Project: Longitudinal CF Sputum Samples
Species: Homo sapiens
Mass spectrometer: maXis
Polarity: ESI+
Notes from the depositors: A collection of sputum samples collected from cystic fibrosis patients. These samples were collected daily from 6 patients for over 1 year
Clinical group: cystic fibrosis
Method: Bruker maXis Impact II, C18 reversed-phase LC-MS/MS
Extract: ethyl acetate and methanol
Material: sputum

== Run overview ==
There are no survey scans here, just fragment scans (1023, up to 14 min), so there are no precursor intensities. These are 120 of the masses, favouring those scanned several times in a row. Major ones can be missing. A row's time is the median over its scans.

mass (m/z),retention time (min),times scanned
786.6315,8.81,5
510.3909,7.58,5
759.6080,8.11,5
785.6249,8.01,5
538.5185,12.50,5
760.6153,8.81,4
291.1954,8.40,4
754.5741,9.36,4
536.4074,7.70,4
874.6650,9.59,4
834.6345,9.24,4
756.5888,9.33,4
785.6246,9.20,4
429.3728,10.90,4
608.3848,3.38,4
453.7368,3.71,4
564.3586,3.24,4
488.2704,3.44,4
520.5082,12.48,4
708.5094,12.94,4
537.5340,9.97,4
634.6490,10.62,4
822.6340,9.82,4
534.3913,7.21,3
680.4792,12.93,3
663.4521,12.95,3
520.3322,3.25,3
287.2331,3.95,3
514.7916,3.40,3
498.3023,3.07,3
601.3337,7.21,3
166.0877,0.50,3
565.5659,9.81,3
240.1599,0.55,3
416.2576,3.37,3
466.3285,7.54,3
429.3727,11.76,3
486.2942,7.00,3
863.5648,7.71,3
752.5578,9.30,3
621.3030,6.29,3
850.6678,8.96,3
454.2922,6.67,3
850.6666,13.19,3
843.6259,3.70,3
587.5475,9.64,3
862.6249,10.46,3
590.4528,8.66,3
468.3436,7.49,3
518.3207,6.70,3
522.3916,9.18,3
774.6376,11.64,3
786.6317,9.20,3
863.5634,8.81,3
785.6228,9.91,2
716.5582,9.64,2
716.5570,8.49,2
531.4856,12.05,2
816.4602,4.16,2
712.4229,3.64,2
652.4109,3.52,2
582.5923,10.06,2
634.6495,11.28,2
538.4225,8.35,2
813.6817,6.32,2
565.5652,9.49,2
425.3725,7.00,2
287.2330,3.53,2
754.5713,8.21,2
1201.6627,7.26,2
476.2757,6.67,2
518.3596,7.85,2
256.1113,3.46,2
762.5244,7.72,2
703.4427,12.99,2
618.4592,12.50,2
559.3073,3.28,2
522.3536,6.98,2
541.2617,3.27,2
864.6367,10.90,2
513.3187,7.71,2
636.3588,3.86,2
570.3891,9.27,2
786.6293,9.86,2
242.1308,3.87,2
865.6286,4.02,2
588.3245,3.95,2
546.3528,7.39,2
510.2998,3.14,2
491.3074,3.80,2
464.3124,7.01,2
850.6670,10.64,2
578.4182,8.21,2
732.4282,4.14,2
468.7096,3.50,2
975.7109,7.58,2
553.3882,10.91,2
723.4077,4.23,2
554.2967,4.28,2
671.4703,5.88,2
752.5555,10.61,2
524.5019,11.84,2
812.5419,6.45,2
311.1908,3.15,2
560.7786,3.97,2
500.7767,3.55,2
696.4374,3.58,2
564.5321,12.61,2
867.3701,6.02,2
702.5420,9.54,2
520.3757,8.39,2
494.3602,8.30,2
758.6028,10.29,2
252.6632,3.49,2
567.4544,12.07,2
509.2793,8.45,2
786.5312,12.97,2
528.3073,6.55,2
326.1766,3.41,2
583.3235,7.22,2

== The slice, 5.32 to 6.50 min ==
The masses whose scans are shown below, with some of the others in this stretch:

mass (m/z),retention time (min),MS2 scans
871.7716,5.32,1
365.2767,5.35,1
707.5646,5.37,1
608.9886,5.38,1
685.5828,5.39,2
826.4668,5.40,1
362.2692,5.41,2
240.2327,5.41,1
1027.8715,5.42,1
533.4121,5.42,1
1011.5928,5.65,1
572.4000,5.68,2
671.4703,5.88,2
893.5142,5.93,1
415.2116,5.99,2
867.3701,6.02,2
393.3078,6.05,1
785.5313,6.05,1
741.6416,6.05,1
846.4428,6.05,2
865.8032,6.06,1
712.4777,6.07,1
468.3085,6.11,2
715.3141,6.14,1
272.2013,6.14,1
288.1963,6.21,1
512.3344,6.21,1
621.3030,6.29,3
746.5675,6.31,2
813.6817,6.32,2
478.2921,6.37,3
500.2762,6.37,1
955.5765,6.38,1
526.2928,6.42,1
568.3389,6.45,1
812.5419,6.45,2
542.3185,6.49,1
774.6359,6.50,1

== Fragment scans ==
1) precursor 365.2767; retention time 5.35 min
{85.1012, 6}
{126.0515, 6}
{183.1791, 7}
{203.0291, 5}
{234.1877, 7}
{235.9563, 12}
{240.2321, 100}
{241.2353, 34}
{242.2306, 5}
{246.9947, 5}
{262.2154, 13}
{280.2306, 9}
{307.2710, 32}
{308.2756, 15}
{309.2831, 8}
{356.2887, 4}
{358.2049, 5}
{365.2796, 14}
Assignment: [M+Na]+ of C19H38N2O3; probably Lauramidopropyl betaine, CCCCCCCCCCCC(=O)NCCC[N+](C)(C)CC(=O)[O-] or a near isomer. Class: Carboxylic acids and derivatives. Another ion of the same compound would help confirm this.
Annotated peaks:
- 365.2796: C19H38N2NaO3+ (precursor)
- 262.2154: C15H29NNaO+
- 240.2321: C15H30NO+
- 85.1012: C6H13+

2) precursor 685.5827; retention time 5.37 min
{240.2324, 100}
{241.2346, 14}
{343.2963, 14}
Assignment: Comes out with scan 1, and the two masses fit one molecule, C19H38N2O3, as [M+Na]+ there and [2M+H]+ here. The ion is then C38H77N4O6+.
Annotated peaks:
- 343.2963: C19H39N2O3+
- 240.2324: C15H30NO+

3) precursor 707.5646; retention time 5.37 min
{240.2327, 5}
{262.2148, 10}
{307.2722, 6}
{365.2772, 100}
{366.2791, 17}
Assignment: Elutes with scan 1, and together they fit one molecule, C19H38N2O3, as [M+Na]+ there and [2M+Na]+ here. That would make the ion C38H76N4NaO6+.
Annotated peaks:
- 240.2327: C15H30NO+

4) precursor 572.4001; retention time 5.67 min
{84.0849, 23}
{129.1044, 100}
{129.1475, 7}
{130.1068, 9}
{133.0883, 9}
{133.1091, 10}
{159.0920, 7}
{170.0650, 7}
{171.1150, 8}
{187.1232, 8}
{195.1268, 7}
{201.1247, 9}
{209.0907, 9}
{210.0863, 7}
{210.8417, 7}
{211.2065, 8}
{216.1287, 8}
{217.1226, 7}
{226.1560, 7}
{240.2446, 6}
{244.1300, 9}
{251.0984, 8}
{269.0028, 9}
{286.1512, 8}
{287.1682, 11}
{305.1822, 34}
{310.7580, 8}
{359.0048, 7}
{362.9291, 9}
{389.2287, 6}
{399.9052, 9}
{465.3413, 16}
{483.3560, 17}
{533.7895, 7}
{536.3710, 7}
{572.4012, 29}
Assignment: Ion formula C28H54N5O7+; adduct and structure open. A better scan would help confirm this. Some main peaks are unassigned, so the spectrum may be mixed.

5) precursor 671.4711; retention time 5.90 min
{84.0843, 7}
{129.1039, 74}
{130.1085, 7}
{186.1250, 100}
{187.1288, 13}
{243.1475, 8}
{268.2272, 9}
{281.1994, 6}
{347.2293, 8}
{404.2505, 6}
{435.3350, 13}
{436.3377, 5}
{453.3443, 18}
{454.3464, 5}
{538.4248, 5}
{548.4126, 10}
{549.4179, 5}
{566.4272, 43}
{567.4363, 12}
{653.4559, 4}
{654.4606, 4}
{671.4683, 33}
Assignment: Likely formula C33H62N6O8 ([M+H]+, ion C33H63N6O8+).
Annotated peaks:
- 671.4683: C33H63N6O8+ (precursor)
- 549.4179: C29H53N6O4+
- 538.4248: C30H56N3O5+
- 404.2505: C17H34N5O6+
- 347.2293: C15H31N4O5+
- 281.1994: C14H25N4O2+
- 186.1250: C8H16N3O2+
- 129.1039: C6H13N2O+

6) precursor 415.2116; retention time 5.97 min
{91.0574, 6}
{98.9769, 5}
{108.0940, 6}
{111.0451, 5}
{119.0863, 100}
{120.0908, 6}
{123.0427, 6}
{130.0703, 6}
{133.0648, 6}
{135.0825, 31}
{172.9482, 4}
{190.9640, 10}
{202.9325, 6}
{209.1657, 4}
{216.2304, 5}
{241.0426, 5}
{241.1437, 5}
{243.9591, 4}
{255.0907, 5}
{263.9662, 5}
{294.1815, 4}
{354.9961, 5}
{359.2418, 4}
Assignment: Ion formula probably C24H31O6+.
Annotated peaks:
- 241.1437: C13H21O4+
- 133.0648: C9H9O+
- 119.0863: C9H11+
- 111.0451: C6H7O2+

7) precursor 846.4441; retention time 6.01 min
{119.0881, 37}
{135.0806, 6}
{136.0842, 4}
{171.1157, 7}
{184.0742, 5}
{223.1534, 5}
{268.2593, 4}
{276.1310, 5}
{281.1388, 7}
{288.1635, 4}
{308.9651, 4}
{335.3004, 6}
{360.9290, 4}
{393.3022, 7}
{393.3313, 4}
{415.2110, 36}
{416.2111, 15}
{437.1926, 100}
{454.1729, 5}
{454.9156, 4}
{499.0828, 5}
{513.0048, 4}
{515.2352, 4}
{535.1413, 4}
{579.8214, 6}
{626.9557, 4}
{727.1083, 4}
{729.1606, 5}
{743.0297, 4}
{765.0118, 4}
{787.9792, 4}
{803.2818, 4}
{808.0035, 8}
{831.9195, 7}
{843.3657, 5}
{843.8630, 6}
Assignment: [2M+NH4]+ of C24H30O6; a weak lead is Austinoneol, C=C1C2(C)CC3=C(C)C4(C=CC(=O)OC4(C)C)CCC3(C)C1(C(=O)OC)C(=O)C2O or something close to it. Another ion of the same compound would help confirm this.
Annotated peaks:
- 454.1729: C21H28NO10+
- 437.1926: C33H25O+
- 416.2111: C23H30NO6+
- 393.3022: C24H41O4+
- 281.1388: C15H21O5+
- 135.0806: C9H11O+

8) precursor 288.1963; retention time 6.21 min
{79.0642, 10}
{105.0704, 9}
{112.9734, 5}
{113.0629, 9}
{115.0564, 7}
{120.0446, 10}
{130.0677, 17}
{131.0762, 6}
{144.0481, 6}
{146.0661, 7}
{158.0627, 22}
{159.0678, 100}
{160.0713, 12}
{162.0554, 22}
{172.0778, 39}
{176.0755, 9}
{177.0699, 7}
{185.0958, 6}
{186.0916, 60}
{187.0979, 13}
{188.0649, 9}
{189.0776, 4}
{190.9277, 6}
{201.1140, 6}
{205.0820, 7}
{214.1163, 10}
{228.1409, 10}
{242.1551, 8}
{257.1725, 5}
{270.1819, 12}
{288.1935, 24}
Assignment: Ion formula probably C18H26NO2+. Class: Quinolines and derivatives. A better scan would help confirm this.
Annotated peaks:
- 242.1551: C16H20NO+ (loss of C2H6O)
- 186.0916: C12H12NO+
- 162.0554: C9H8NO2+
- 159.0678: C10H9NO+•
- 120.0446: C7H6NO+
- 105.0704: C8H9+

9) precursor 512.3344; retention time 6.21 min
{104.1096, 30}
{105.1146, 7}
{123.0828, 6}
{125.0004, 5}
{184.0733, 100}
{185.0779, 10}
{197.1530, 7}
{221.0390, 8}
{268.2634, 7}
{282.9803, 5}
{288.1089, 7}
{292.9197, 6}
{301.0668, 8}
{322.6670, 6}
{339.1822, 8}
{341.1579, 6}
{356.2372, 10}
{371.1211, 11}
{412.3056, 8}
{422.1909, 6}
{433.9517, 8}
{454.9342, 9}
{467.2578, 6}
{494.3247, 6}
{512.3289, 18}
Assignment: Likely formula C24H50NO8P ([M+H]+, ion C24H51NO8P+).
Annotated peaks:
- 494.3247: C24H49NO7P+ (loss of H2O)
- 412.3056: C23H42NO5+
- 268.2634: C17H34NO+
- 184.0733: C5H15NO4P+
- 125.0004: C2H6O4P+

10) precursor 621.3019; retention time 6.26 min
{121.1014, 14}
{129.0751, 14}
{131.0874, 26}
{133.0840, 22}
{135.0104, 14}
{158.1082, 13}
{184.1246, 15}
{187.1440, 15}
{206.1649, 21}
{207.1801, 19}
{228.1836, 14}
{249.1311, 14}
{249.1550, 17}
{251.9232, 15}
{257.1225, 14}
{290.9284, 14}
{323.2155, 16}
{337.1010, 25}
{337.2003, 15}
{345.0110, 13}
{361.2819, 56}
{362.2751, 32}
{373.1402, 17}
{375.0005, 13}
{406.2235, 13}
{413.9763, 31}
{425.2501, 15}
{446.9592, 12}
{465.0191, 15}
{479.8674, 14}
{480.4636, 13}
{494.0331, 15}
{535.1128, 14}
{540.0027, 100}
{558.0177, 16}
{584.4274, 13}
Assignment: Ion formula C29H50O12P+; adduct and structure open. A better scan would help confirm this. Some main peaks are unassigned, so the spectrum may be mixed.

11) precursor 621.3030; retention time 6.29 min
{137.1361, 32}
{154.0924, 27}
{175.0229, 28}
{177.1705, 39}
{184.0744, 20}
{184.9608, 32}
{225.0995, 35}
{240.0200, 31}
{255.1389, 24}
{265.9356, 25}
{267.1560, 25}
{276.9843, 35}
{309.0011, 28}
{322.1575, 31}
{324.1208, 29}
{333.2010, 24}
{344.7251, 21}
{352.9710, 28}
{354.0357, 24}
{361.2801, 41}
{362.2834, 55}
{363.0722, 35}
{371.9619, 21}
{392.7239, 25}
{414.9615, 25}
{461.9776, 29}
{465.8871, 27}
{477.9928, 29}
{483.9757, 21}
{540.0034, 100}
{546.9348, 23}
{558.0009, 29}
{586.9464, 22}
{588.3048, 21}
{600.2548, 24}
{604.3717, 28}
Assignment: Ion formula C29H50O12P+; adduct and structure open. A better scan would help confirm this. Some main peaks are unassigned, so the spectrum may be mixed.

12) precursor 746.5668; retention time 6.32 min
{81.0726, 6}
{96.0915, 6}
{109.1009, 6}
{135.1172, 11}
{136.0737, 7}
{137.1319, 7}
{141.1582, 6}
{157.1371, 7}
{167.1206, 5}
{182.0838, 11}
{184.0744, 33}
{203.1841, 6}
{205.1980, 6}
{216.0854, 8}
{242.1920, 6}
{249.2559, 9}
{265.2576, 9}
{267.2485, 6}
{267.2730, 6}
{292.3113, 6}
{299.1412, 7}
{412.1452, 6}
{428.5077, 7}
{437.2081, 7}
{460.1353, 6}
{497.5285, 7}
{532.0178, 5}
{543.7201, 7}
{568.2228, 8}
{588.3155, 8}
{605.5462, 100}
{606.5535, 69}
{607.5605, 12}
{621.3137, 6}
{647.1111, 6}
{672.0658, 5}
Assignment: Ion formula C41H81NO8P+; adduct and structure open. Class: Glycerophospholipids.
Annotated peaks:
- 299.1412: C15H24O4P+
- 242.1920: C17H24N+
- 184.0744: C5H15NO4P+
- 135.1172: C10H15+
- 109.1009: C8H13+

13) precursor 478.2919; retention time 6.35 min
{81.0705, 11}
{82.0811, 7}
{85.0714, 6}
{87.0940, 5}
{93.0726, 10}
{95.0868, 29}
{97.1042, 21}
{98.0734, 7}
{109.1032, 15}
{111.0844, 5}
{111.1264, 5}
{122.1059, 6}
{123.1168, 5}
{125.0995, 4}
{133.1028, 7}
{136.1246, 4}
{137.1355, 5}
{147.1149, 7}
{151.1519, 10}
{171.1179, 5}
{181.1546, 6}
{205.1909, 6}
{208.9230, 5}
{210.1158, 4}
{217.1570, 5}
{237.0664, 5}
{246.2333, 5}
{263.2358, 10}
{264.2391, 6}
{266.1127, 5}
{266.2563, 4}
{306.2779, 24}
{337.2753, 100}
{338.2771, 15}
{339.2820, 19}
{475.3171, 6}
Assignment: lysophosphatidylethanolamine; LPE 18:2; C23H44NO7P; [M+H]+.
Annotated peaks:
- 337.2753: C21H37O3+
- 171.1179: C13H15+
- 133.1028: C10H13+
- 123.1168: C9H15+
- 95.0868: C7H11+
- 81.0705: C6H9+

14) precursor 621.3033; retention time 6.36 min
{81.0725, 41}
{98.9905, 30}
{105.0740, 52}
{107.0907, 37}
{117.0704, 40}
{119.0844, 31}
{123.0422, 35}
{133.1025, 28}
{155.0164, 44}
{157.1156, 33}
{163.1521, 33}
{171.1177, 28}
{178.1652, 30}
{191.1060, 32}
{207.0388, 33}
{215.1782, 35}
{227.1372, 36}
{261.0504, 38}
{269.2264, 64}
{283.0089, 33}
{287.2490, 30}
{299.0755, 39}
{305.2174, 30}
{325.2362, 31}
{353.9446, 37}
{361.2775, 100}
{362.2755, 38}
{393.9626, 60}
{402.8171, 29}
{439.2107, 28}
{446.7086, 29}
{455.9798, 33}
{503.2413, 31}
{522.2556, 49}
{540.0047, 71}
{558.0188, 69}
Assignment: Ion formula probably C29H50O12P+. A better scan would help confirm this.

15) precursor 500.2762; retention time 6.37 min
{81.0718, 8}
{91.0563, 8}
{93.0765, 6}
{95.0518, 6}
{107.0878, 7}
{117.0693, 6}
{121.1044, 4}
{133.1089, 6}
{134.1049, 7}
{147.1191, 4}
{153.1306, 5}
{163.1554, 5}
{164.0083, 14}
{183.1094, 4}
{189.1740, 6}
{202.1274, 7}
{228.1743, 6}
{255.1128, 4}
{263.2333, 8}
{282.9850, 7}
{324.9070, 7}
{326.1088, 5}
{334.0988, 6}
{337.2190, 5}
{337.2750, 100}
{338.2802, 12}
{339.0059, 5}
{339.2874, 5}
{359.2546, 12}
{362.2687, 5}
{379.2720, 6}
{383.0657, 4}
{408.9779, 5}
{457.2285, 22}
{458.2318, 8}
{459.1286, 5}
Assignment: Comes out with scan 13, and together they fit one molecule, C23H44NO7P, as [M+H]+ there and [M+Na]+ here. Tentatively the lipid LPE 18:2 (C23H44NO7P, [M+Na]+). Another ion of the same compound would help confirm this.
Annotated peaks:
- 339.2874: C19H40NaO3+
- 255.1128: C11H21NaO3P+
- 228.1743: C14H23NNa+
- 164.0083: C2H8NNaO4P+

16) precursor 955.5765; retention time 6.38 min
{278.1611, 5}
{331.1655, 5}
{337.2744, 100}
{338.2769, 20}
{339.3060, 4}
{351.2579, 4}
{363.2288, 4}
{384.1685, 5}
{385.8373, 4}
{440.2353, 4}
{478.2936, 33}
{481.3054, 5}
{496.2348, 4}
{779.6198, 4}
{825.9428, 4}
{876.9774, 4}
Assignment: Comes out with scan 13, and the two masses fit one molecule, C23H44NO7P, as [M+H]+ there and [2M+H]+ here. Tentatively the lipid LPE 18:2 (C23H44NO7P, [2M+H]+). Another ion of the same compound would help confirm this.
Annotated peaks:
- 384.1685: C18H26NO8+
- 363.2288: C20H31N2O4+
- 337.2744: C21H37O3+
- 278.1611: C12H24NO6+

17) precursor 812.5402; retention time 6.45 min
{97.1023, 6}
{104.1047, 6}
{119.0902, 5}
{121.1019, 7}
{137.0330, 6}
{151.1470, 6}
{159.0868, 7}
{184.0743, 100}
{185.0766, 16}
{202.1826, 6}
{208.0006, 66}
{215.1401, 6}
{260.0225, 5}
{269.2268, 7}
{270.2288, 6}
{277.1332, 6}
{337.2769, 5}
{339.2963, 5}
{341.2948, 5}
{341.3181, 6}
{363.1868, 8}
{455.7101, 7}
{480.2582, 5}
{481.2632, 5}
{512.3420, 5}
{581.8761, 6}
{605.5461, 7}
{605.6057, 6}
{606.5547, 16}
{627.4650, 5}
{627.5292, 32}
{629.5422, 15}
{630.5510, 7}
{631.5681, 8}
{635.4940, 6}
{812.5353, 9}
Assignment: Probably PS 38:4, C44H78NO10P, as [M+H]+.
Annotated peaks:
- 631.5681: C41H75O4+
- 630.5510: C40H72NO4+
- 337.2769: C21H37O3+
- 269.2268: C20H29+
- 208.0006: C5H7NO6P+
- 184.0743: C5H15NO4P+
- 121.1019: C9H13+
- 97.1023: C7H13+

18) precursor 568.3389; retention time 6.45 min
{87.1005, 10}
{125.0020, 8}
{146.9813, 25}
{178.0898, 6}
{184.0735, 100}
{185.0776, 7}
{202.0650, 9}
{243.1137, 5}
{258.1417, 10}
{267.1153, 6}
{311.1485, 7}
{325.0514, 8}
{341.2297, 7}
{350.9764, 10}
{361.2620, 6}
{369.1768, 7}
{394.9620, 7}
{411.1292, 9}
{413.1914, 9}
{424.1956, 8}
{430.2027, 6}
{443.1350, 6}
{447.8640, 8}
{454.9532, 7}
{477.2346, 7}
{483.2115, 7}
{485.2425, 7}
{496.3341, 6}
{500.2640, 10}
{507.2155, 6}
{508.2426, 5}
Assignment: Tentatively the lipid LPC 22:6 (C30H50NO7P, [M+H]+).
Annotated peaks:
- 430.2027: C20H33NO7P+
- 267.1153: C14H20O3P+
- 202.0650: C15H8N+
- 184.0735: C5H15NO4P+

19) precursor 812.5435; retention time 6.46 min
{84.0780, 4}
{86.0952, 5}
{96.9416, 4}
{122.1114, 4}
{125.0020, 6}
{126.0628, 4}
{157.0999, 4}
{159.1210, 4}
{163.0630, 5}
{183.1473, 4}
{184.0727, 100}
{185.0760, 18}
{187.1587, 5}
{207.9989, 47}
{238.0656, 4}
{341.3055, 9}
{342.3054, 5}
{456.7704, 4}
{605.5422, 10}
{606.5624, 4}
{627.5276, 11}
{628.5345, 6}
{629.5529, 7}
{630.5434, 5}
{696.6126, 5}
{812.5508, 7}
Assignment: Ion formula C44H79NO10P+; adduct and structure open.

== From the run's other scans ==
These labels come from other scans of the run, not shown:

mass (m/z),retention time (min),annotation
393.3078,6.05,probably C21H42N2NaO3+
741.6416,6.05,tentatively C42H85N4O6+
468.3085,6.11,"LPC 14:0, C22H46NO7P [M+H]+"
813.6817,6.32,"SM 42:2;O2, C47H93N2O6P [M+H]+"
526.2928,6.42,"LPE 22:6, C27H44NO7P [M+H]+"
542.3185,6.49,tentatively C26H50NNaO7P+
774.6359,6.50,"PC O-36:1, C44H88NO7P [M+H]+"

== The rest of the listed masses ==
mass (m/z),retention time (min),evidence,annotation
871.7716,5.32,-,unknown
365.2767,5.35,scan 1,"likely Lauramidopropyl betaine or an isomer, C19H38N2O3 [M+Na]+, usually a lab contaminant"
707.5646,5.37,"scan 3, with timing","probably [2M+Na]+ of the molecule that gives 365.2767 (likely Lauramidopropyl betaine or an isomer), usually a lab contaminant"
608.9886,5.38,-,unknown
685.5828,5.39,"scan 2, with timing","probably [2M+H]+ of the molecule that gives 365.2767 (likely Lauramidopropyl betaine or an isomer), usually a lab contaminant"
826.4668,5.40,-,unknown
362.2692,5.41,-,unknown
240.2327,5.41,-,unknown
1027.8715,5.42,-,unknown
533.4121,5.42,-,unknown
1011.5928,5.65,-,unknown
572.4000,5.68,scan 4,probably C28H54N5O7+ (the spectrum may be mixed)
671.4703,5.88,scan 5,probably C33H62N6O8 [M+H]+
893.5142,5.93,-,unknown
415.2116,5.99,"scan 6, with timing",probably [M+H]+ of the molecule that gives 846.4428 (tentatively Austinoneol or an isomer)
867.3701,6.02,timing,probably [2M+K]+ of the molecule that gives 846.4428 (tentatively Austinoneol or an isomer)
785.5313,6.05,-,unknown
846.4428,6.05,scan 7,"tentatively Austinoneol or an isomer, C24H30O6 [2M+NH4]+"
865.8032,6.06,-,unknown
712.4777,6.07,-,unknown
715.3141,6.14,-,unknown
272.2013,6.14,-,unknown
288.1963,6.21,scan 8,tentatively C18H26NO2+
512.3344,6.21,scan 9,probably C24H50NO8P [M+H]+
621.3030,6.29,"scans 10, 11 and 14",probably C29H50O12P+ (the spectrum may be mixed)
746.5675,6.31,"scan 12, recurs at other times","C41H81NO8P+ (perhaps background, or a peak's tail)"
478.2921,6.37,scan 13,"LPE 18:2, C23H44NO7P [M+H]+"
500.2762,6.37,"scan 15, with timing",probably [M+Na]+ of the molecule that gives 478.2921 (LPE 18:2)
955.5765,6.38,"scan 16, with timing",probably [2M+H]+ of the molecule that gives 478.2921 (LPE 18:2)
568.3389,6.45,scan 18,"tentatively LPC 22:6, C30H50NO7P [M+H]+"
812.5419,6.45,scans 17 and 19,"likely PS 38:4, C44H78NO10P [M+H]+"

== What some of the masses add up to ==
- At 5.35 min, 3 masses probably come from one molecule, likely Lauramidopropyl betaine or an isomer (C19H38N2O3), usually a lab contaminant: 365.2767 [M+Na]+, 685.5828 [2M+H]+ and 707.5646 [2M+Na]+.
- At 6.05 min, 3 masses probably come from one molecule, tentatively Austinoneol or an isomer (C24H30O6): 846.4428 [2M+NH4]+, 415.2116 [M+H]+ and 867.3701 [2M+K]+.
- At 6.37 min, 3 masses probably come from one molecule, LPE 18:2 (C23H44NO7P): 478.2921 [M+H]+, 500.2762 [M+Na]+ and 955.5765 [2M+H]+.